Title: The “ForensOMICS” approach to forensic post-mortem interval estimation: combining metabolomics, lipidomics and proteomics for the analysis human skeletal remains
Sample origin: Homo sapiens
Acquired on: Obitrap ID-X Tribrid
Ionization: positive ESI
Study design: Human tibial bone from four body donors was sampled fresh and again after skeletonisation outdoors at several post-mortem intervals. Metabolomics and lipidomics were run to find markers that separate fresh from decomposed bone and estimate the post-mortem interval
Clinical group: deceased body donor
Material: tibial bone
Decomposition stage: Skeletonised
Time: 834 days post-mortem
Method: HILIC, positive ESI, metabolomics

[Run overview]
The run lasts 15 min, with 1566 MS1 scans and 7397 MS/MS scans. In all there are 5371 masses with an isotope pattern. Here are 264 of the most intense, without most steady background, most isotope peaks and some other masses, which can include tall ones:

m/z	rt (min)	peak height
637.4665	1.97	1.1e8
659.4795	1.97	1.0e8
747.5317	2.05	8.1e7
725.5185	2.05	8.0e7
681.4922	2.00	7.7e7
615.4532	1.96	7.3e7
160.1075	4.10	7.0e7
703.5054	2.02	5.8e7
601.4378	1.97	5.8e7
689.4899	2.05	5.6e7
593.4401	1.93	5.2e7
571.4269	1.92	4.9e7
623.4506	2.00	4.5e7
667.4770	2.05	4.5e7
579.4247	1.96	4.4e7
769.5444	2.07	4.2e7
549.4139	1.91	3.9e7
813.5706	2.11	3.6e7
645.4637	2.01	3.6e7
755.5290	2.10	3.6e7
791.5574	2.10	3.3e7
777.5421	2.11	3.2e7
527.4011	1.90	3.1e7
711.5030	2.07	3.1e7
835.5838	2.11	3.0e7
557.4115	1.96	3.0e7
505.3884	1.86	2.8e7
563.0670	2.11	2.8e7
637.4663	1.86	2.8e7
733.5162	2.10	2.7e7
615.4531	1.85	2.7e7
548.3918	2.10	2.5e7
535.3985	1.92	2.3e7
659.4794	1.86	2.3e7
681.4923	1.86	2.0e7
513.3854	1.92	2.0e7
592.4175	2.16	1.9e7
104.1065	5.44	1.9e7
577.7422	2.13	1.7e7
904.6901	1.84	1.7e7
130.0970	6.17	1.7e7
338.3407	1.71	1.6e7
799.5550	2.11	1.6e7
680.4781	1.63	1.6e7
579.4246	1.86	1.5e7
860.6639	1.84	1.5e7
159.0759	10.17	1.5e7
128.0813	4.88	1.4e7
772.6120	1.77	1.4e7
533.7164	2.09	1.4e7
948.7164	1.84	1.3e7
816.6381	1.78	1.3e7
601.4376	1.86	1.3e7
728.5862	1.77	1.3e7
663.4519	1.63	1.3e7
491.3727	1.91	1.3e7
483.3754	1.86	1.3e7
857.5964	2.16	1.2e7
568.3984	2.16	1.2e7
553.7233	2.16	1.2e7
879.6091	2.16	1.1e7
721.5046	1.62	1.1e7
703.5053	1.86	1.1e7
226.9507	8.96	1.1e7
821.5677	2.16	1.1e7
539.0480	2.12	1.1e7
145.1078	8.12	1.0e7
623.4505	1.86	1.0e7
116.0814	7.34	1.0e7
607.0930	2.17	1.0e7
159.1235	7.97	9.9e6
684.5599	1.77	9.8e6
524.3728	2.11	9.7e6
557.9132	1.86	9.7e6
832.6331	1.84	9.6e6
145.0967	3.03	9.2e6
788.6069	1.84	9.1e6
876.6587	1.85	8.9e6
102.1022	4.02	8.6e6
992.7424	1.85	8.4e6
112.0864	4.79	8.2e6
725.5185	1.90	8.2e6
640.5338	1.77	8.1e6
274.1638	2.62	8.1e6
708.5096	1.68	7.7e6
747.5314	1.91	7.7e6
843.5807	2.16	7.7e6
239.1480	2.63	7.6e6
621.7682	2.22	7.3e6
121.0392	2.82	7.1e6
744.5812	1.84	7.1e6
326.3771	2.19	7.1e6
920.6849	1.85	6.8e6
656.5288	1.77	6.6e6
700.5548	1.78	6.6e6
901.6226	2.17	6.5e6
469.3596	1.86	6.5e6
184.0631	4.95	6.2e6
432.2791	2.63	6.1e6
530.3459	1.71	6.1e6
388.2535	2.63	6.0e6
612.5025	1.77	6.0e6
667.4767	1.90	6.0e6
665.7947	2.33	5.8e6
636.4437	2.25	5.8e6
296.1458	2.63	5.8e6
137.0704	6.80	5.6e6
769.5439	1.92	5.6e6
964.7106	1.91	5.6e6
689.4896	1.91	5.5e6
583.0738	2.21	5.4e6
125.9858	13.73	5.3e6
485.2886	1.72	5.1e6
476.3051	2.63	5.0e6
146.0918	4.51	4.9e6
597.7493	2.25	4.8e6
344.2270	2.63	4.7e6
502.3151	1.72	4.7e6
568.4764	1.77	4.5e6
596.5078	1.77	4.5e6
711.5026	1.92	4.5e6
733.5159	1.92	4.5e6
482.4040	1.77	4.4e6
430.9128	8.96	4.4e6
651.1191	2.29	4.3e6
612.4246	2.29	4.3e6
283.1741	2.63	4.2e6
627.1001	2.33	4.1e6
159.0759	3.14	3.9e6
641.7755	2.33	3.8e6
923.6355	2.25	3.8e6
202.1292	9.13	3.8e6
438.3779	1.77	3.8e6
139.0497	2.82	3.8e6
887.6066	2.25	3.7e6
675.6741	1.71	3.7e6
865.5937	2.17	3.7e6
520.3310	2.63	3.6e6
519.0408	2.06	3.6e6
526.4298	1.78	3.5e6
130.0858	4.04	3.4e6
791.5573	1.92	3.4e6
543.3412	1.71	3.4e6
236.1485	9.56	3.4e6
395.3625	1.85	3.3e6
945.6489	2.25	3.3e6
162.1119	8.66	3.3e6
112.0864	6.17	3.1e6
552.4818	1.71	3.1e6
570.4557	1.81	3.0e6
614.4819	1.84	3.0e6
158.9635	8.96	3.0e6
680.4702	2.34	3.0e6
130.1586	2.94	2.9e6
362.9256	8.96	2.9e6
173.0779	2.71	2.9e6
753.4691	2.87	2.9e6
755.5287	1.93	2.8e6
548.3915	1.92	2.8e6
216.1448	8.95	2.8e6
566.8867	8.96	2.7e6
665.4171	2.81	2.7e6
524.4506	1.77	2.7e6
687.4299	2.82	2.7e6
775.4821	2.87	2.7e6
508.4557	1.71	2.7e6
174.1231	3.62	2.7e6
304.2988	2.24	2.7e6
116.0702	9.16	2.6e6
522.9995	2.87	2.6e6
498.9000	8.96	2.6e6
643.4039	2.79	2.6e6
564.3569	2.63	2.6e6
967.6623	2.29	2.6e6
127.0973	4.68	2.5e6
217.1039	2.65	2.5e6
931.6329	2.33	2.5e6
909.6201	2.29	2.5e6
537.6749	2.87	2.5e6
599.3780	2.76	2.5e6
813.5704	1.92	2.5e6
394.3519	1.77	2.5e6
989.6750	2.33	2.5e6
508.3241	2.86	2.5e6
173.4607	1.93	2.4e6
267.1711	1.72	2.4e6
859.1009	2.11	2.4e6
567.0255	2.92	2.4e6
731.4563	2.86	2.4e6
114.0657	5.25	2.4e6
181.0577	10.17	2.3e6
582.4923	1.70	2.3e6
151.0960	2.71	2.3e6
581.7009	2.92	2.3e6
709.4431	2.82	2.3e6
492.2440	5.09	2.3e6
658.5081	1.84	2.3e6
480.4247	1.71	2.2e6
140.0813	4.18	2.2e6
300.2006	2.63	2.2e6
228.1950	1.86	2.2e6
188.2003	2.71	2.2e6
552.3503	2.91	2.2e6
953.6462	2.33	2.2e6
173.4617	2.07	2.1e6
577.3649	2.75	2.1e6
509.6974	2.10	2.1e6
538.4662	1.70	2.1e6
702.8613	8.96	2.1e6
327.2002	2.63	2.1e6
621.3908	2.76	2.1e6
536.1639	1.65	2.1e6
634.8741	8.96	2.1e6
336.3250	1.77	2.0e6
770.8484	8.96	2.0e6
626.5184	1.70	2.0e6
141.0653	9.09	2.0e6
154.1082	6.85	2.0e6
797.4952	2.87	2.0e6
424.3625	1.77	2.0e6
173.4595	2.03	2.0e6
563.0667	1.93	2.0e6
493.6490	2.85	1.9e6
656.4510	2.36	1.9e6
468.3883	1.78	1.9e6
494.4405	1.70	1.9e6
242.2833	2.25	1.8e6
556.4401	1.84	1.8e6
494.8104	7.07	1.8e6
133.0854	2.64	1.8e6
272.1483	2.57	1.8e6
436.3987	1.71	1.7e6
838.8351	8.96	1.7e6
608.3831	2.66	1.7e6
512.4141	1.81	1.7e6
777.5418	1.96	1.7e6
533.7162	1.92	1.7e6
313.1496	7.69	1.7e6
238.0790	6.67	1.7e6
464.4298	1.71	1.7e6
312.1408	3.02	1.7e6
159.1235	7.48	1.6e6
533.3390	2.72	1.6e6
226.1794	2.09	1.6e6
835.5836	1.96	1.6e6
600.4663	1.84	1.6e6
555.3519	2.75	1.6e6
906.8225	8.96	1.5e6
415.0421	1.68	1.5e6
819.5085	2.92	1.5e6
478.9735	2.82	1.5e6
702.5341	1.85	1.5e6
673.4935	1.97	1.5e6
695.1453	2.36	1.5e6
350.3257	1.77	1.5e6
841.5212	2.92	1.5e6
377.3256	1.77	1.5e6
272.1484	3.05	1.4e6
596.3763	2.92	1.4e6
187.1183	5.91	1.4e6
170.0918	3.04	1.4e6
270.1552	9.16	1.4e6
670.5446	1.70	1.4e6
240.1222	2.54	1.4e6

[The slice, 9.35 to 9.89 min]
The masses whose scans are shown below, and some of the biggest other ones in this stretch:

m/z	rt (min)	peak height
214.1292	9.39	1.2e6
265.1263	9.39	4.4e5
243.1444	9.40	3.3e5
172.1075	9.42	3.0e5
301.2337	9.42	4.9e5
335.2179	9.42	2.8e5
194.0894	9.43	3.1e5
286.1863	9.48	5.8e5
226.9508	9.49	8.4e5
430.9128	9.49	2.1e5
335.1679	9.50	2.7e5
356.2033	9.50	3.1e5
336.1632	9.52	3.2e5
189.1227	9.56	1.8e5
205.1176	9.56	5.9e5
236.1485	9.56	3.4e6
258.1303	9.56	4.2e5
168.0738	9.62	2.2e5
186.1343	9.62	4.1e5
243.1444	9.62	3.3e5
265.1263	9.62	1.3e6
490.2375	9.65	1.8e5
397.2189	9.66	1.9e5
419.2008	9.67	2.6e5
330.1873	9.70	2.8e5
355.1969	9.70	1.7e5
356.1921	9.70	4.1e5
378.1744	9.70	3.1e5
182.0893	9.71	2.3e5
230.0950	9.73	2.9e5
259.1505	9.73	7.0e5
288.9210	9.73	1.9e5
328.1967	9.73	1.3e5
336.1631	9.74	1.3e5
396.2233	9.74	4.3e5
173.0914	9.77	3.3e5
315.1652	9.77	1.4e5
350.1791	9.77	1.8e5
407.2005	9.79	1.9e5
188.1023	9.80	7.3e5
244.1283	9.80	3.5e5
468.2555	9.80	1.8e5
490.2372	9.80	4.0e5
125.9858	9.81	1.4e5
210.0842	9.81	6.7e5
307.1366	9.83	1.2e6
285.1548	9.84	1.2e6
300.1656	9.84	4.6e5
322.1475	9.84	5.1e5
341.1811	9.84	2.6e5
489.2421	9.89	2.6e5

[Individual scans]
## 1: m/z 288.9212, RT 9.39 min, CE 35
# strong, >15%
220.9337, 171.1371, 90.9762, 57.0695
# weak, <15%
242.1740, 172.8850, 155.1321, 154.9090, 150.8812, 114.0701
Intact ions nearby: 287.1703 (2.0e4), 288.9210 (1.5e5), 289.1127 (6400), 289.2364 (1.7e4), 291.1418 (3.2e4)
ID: Unassigned.

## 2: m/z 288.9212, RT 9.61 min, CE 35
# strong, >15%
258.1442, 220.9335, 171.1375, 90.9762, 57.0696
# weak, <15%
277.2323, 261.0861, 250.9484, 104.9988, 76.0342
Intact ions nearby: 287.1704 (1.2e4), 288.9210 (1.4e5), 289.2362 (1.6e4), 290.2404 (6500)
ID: Unknown.

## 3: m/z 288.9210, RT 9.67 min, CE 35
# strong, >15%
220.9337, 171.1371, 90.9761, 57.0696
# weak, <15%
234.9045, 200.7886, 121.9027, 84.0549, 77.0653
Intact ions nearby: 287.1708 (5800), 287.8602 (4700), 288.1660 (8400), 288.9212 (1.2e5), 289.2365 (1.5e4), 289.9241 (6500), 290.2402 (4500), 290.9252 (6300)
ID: No confident match or formula.

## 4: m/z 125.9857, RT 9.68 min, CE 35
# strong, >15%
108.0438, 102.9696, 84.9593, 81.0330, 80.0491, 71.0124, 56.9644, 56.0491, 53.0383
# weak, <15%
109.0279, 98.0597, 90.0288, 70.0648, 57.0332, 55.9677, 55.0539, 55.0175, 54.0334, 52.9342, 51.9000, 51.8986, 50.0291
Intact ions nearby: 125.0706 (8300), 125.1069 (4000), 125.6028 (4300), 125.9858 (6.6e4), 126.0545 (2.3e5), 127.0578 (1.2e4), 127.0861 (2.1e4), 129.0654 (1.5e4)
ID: No confident match or formula. The spectrum may be mixed.

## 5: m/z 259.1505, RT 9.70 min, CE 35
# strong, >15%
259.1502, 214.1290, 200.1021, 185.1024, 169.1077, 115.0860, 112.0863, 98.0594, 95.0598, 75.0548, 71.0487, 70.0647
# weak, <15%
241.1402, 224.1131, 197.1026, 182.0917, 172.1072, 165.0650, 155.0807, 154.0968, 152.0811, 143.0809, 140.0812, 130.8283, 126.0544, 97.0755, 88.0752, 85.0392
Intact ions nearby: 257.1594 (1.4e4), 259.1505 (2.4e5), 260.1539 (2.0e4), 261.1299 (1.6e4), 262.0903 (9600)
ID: Likely formula C9H18N6O3 ([M+H]+, ion C9H19N6O3+). (p = 0.98). Class: Carboxylic acids and derivatives.
Structure candidates for C9H18N6O3 [M+H]+, most likely first: NC(=O)C(CCCN=C(N)N)NC(=O)CNC=O, p=0.16; NC(=O)CNC(=O)C(CCCN=C(N)N)NC=O (in silico), p=0.14; NCC(=O)NC(CCCN=C(N)N)C(=O)NC=O (in silico), p=0.03; something else, p=0.67
Peak formulas, by exact mass: 70.0647 = C4H8N+; 71.0487 = C4H7O+; 75.0548 = C2H7N2O+; 85.0392 = C3H5N2O+; 88.0752 = C4H10NO+; 95.0598 = C5H7N2+; 97.0755 = C5H9N2+; 98.0594 = C5H8NO+; 112.0863 = C5H10N3+; 115.0860 = C5H11N2O+; 126.0544 = C6H8NO2+; 140.0812 = C6H10N3O+; 143.0809 = C6H11N2O2+; 152.0811 = C7H10N3O+; 154.0968 = C7H12N3O+; 155.0807 = C7H11N2O2+; 169.1077 = C7H13N4O+ loss of C2H6N2O2; 172.1072 = C7H14N3O2+ loss of C2H5N3O; 182.0917 = C8H12N3O2+ loss of CH7N3O; 185.1024 = C7H13N4O2+ loss of C2H6N2O; 197.1026 = C8H13N4O2+ loss of CH6N2O; 200.1021 = C8H14N3O3+ loss of CH5N3; 214.1290 = C8H16N5O2+ loss of CH3NO; 224.1131 = C9H14N5O2+ loss of H2O + NH3; 241.1402 = C9H17N6O2+ loss of H2O; 259.1502 = C9H19N6O3+ (precursor)

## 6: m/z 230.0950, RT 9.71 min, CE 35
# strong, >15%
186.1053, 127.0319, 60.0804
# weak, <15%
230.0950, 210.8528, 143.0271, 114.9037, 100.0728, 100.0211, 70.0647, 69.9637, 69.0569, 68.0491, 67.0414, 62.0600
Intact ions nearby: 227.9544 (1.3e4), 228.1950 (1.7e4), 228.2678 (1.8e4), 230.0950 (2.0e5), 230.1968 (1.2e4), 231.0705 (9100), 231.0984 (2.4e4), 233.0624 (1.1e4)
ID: Putatively Ergothioneine (C9H15N3O2S, [M+H]+): C[N+](C)(C)C(Cc1cnc([S-])[nH]1)C(=O)O No standard was run, so an isomer is possible. Compound class: Carboxylic acids and derivatives.
Peak formulas, by exact mass: 60.0804 = C3H10N+ protonated trimethylamine; 68.0491 = C4H6N+; 100.0211 = C4H6NS+; 127.0319 = C5H7N2S+; 143.0271 = C5H7N2OS+ loss of C4H9NO; 186.1053 = C8H16N3S+ loss of CO2; 230.0950 = C9H16N3O2S+ (precursor)

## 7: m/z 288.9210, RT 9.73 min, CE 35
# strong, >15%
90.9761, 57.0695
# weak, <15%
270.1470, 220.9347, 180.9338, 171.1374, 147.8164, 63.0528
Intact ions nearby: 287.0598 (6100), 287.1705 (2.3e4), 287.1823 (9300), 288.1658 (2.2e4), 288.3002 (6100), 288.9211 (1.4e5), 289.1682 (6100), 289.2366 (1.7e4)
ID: No confident match or formula.

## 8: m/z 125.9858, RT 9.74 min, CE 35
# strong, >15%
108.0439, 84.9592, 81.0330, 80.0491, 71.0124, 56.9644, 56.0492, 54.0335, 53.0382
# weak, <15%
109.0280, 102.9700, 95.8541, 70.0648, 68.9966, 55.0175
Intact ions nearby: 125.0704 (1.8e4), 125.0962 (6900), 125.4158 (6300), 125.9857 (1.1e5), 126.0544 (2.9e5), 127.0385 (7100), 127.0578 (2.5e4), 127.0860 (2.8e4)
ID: No annotation. The spectrum may be mixed.

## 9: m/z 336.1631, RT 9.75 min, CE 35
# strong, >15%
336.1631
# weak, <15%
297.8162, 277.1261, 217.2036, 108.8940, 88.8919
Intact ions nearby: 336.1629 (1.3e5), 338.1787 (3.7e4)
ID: Composition C13H23N5NaO4+; not identified further. This ion alone may not settle the call.

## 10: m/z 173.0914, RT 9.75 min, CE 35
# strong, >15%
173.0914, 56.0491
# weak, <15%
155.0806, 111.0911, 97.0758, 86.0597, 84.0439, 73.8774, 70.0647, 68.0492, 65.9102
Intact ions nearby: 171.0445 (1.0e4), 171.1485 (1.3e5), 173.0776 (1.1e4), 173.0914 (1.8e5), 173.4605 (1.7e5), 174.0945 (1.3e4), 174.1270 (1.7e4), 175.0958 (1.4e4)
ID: Composition C7H13N2O3+; not identified further. May be an in-source fragment. (p = 1.00).
Peak formulas, by exact mass: 56.0491 = C3H6N+; 68.0492 = C4H6N+; 70.0647 = C4H8N+; 84.0439 = C4H6NO+ loss of C3H7NO2; 86.0597 = C4H8NO+ loss of C3H5NO2; 97.0758 = C5H9N2+ loss of C2H4O3; 111.0911 = C6H11N2+ loss of CH2O3; 155.0806 = C7H11N2O2+ loss of H2O; 173.0914 = C7H13N2O3+ (precursor)

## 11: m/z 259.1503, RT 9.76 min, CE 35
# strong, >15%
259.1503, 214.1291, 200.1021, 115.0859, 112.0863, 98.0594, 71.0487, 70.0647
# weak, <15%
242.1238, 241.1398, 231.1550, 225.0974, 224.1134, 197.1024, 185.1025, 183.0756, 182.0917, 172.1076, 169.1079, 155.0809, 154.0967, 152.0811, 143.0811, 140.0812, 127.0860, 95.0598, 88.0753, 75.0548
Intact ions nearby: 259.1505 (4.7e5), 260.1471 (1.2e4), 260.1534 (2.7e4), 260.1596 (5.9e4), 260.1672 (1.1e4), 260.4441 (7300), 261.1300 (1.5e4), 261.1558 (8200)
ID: Likely formula C9H18N6O3 ([M+H]+, ion C9H19N6O3+). (p = 0.97). Class: Carboxylic acids and derivatives.
Structure candidates for C9H18N6O3 [M+H]+, most likely first: NC(=O)C(CCCN=C(N)N)NC(=O)CNC=O, p=0.16; NC(=O)CNC(=O)C(CCCN=C(N)N)NC=O (in silico), p=0.14; NCC(=O)NC(CCCN=C(N)N)C(=O)NC=O (in silico), p=0.03; something else, p=0.67
Peak formulas, by exact mass: 70.0647 = C4H8N+; 71.0487 = C4H7O+; 75.0548 = C2H7N2O+; 88.0753 = C4H10NO+; 95.0598 = C5H7N2+; 98.0594 = C5H8NO+; 112.0863 = C5H10N3+; 115.0859 = C5H11N2O+; 127.0860 = C6H11N2O+; 140.0812 = C6H10N3O+; 143.0811 = C6H11N2O2+; 152.0811 = C7H10N3O+; 154.0967 = C7H12N3O+; 155.0809 = C7H11N2O2+; 169.1079 = C7H13N4O+ loss of C2H6N2O2; 172.1076 = C7H14N3O2+ loss of C2H5N3O; 182.0917 = C8H12N3O2+ loss of CH7N3O; 185.1025 = C7H13N4O2+ loss of C2H6N2O; 197.1024 = C8H13N4O2+ loss of CH6N2O; 200.1021 = C8H14N3O3+ loss of CH5N3; 214.1291 = C8H16N5O2+ loss of CH3NO; 224.1134 = C9H14N5O2+ loss of H2O + NH3; 231.1550 = C8H19N6O2+ loss of CO; 241.1398 = C9H17N6O2+ loss of H2O; 242.1238 = C9H16N5O3+ loss of NH3; 259.1503 = C9H19N6O3+ (precursor)

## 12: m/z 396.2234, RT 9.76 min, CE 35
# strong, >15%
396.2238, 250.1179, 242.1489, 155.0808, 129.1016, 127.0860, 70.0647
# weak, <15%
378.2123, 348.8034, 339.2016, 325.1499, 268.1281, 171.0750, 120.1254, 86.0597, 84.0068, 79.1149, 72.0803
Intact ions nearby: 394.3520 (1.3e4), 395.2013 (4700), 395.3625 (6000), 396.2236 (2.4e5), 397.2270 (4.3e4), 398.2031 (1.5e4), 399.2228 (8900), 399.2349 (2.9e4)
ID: Likely formula C18H29N5O5 ([M+H]+, ion C18H30N5O5+). (p = 0.96).
Structure candidates for C18H29N5O5 [M+H]+, most likely first: NCC(=O)N1CCCC1C(=O)N1CC(O)CC1C(=O)NCC(=O)N1CCCC1 (in silico), p=0.15; something else, p=0.85
Peak formulas, by exact mass: 70.0647 = C4H8N+; 72.0803 = C4H10N+; 84.0068 = C3H2NO2+; 86.0597 = C4H8NO+; 127.0860 = C6H11N2O+; 129.1016 = C6H13N2O+; 155.0808 = C7H11N2O2+; 171.0750 = C7H11N2O3+; 242.1489 = C11H20N3O3+; 250.1179 = C12H16N3O3+; 268.1281 = C12H18N3O4+; 325.1499 = C14H21N4O5+ loss of C4H9N; 339.2016 = C16H27N4O4+ loss of C2H3NO; 378.2123 = C18H28N5O4+ loss of H2O; 396.2238 = C18H30N5O5+ (precursor)

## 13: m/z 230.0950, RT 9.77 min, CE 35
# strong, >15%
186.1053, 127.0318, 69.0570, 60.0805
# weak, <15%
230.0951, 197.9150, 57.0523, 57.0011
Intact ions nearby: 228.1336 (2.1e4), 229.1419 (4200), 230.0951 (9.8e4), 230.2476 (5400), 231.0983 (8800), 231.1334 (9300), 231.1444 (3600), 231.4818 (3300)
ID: Composition C9H16N3O2S+; not identified further. (p = 1.00). Class: Carboxylic acids and derivatives.
Peak formulas, by exact mass: 60.0805 = C3H10N+; 127.0318 = C5H7N2S+; 186.1053 = C8H16N3S+ loss of CO2; 230.0951 = C9H16N3O2S+ (precursor)

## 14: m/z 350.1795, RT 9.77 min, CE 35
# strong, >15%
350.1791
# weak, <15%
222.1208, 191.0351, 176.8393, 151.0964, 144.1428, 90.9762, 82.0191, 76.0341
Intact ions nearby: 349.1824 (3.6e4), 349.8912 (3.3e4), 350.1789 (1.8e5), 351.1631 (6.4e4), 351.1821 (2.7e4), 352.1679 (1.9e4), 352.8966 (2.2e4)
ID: Ion formula probably C14H25N5NaO4+. This ion alone may not settle the call.

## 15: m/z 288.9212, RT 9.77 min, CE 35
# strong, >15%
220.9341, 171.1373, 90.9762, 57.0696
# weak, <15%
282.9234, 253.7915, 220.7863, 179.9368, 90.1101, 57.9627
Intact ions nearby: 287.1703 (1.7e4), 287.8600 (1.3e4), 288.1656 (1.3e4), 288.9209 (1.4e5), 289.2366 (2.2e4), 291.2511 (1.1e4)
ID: Not annotated.

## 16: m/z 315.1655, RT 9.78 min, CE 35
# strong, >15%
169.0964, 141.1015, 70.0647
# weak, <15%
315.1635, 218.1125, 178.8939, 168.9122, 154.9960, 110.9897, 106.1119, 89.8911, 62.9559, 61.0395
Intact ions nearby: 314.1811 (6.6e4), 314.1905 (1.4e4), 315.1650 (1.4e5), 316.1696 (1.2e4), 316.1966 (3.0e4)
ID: Likely formula C13H22N4O5 ([M+H]+, ion C13H23N4O5+). (p = 0.94).
Peak formulas, by exact mass: 70.0647 = C4H8N+; 141.1015 = C7H13N2O+; 169.0964 = C8H13N2O2+; 218.1125 = C8H16N3O4+ loss of C5H7NO; 315.1635 = C13H23N4O5+ (precursor)

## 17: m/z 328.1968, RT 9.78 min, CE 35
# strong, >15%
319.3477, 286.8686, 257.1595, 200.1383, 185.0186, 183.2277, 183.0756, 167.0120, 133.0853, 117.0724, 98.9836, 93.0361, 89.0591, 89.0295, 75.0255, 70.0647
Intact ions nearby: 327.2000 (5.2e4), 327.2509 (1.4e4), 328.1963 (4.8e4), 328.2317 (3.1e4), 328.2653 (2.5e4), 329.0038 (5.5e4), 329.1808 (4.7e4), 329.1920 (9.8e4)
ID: Likely formula C14H25N5O4 ([M+H]+, ion C14H26N5O4+). This scan alone may not settle the call. (p = 0.83) The spectrum may be mixed.
Structure candidates for C14H25N5O4 [M+H]+, most likely first: NCCCCC(NC(=O)C1CCCN1C=O)C(=O)NCC(N)=O (in silico), p=0.17; something else, p=0.83
Peak formulas, by exact mass: 70.0647 = C4H8N+; 183.0756 = C8H11N2O3+; 200.1383 = C9H18N3O2+; 257.1595 = C11H21N4O3+ loss of C3H5NO

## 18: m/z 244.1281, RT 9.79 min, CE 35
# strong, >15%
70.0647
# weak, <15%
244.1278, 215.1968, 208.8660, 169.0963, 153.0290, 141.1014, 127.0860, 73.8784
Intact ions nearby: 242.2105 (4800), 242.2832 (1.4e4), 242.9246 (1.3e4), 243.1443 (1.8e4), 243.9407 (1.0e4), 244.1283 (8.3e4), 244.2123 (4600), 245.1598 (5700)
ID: Likely formula C10H17N3O4 ([M+H]+, ion C10H18N3O4+). (p = 0.99).
Structure candidates for C10H17N3O4 [M+H]+, most likely first: Gly-Pro-Ala, CC(NC(=O)C1CCCN1C(=O)CN)C(=O)O, p=0.21; Pro-Ala-Gly, CC(NC(=O)C1CCCN1)C(=O)NCC(=O)O, p=0.05; something else, p=0.74
Peak formulas, by exact mass: 70.0647 = C4H8N+; 127.0860 = C6H11N2O+; 141.1014 = C7H13N2O+; 169.0963 = C8H13N2O2+ loss of C2H5NO2; 244.1278 = C10H18N3O4+ (precursor)

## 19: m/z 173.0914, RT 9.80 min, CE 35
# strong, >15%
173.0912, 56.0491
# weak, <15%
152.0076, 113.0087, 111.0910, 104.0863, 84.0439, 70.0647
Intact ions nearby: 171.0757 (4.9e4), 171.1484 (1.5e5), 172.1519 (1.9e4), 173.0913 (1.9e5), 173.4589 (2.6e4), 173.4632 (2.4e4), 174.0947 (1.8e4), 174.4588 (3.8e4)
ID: Composition C7H13N2O3+; not identified further. May be an in-source fragment. (p = 1.00).
Peak formulas, by exact mass: 56.0491 = C3H6N+; 70.0647 = C4H8N+; 84.0439 = C4H6NO+ loss of C3H7NO2; 111.0910 = C6H11N2+ loss of CH2O3; 173.0912 = C7H13N2O3+ (precursor)

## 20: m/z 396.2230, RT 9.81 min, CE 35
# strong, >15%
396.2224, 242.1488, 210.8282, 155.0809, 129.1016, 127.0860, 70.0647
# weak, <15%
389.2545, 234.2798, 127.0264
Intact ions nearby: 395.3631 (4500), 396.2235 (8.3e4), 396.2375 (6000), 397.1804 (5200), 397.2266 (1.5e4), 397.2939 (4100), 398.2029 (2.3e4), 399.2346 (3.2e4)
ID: Likely formula C18H29N5O5 ([M+H]+, ion C18H30N5O5+). (p = 0.93). Class: Carboxylic acids and derivatives.
Structure candidates for C18H29N5O5 [M+H]+, most likely first: NCC(=O)N1CCCC1C(=O)N1CC(O)CC1C(=O)NCC(=O)N1CCCC1 (in silico), p=0.15; something else, p=0.85
Peak formulas, by exact mass: 70.0647 = C4H8N+; 127.0264 = C5H5NO3+•; 127.0860 = C6H11N2O+; 129.1016 = C6H13N2O+; 155.0809 = C7H11N2O2+; 242.1488 = C11H20N3O3+; 396.2224 = C18H30N5O5+ (precursor)

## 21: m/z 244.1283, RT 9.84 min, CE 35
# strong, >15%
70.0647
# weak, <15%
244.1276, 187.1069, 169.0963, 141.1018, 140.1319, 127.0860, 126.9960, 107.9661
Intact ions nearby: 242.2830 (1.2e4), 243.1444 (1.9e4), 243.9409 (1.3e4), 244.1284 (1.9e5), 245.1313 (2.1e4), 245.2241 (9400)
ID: Likely formula C10H17N3O4 ([M+H]+, ion C10H18N3O4+). (p = 0.99).
Structure candidates for C10H17N3O4 [M+H]+, most likely first: Gly-Pro-Ala, CC(NC(=O)C1CCCN1C(=O)CN)C(=O)O, p=0.21; Pro-Ala-Gly, CC(NC(=O)C1CCCN1)C(=O)NCC(=O)O, p=0.05; something else, p=0.74
Peak formulas, by exact mass: 70.0647 = C4H8N+; 127.0860 = C6H11N2O+; 141.1018 = C7H13N2O+; 169.0963 = C8H13N2O2+ loss of C2H5NO2; 187.1069 = C8H15N2O3+ loss of C2H3NO; 244.1276 = C10H18N3O4+ (precursor)

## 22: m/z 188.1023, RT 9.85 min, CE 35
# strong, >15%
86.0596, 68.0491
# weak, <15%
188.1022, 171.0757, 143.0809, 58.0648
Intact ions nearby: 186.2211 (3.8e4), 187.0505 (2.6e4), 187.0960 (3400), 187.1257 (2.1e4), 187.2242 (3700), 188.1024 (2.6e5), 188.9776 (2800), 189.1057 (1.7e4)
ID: Composition C7H14N3O3+; not identified further. (p = 1.00). Class: Carboxylic acids and derivatives.
Peak formulas, by exact mass: 58.0648 = C3H8N+; 68.0491 = C4H6N+; 86.0596 = C4H8NO+; 143.0809 = C6H11N2O2+ loss of CH3NO; 171.0757 = C7H11N2O3+ loss of NH3; 188.1022 = C7H14N3O3+ (precursor)

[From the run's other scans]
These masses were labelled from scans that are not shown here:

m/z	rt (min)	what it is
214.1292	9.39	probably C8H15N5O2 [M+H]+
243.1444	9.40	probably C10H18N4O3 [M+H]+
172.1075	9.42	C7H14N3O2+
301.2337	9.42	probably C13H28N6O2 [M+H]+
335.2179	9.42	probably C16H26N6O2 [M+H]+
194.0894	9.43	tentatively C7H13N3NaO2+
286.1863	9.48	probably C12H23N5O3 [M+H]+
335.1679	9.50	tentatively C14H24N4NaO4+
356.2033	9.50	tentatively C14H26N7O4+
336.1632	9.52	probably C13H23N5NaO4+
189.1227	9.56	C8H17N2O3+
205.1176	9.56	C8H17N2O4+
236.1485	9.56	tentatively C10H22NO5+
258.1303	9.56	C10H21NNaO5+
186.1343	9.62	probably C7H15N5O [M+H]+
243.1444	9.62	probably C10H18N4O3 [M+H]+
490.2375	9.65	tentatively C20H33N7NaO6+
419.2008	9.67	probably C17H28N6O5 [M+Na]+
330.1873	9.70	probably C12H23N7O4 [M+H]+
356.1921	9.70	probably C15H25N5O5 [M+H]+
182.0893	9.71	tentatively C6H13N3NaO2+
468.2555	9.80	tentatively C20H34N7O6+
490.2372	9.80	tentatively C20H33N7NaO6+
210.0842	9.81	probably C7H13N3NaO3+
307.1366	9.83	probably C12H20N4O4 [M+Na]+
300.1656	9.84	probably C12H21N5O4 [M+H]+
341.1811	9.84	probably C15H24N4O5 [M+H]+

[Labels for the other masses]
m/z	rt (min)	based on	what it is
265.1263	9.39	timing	probably [M+Na]+ of the molecule that gives 243.1444 (C10H18N4O3)
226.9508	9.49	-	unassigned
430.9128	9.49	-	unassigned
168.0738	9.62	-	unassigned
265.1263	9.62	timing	probably [M+Na]+ of the molecule that gives 243.1444 (C10H18N4O3)
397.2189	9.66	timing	probably [M+H]+ of the molecule that gives 419.2008 (C17H28N6O5)
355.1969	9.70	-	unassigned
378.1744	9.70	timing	probably [M+Na]+ of the molecule that gives 356.1921 (C15H25N5O5)
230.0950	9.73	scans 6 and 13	putatively Ergothioneine, C9H15N3O2S [M+H]+
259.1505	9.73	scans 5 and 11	probably C9H18N6O3 [M+H]+
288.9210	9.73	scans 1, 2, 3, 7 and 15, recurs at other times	unassigned (perhaps background, or a peak's tail)
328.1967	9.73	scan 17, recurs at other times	probably C14H25N5O4 [M+H]+ (the spectrum may be mixed) (perhaps background, or a peak's tail)
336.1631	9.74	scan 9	probably C13H23N5NaO4+
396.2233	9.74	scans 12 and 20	probably C18H29N5O5 [M+H]+
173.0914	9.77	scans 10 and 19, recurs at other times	C7H13N2O3+ (perhaps background, or a peak's tail)
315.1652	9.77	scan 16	probably C13H22N4O5 [M+H]+
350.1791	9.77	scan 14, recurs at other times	tentatively C14H25N5NaO4+ (perhaps background, or a peak's tail)
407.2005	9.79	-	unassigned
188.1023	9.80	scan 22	C7H14N3O3+
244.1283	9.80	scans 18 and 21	probably C10H17N3O4 [M+H]+
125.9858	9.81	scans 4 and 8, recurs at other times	unassigned (perhaps background, or a peak's tail)
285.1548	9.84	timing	probably [M+H]+ of the molecule that gives 307.1366 (C12H20N4O4)
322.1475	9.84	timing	probably [M+Na]+ of the molecule that gives 300.1656 (C12H21N5O4)
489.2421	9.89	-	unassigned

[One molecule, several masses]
- At 9.40 min, 2 masses probably come from one molecule, C10H18N4O3: 243.1444 [M+H]+ and 265.1263 [M+Na]+.
- At 9.62 min, 2 masses probably come from one molecule, C10H18N4O3: 243.1444 [M+H]+ and 265.1263 [M+Na]+.
- At 9.67 min, 2 masses probably come from one molecule, C17H28N6O5: 419.2008 [M+Na]+ and 397.2189 [M+H]+.
- At 9.70 min, 2 masses probably come from one molecule, C15H25N5O5: 356.1921 [M+H]+ and 378.1744 [M+Na]+.
- At 9.83 min, 2 masses probably come from one molecule, C12H20N4O4: 307.1366 [M+Na]+ and 285.1548 [M+H]+.
- At 9.84 min, 2 masses probably come from one molecule, C12H21N5O4: 300.1656 [M+H]+ and 322.1475 [M+Na]+.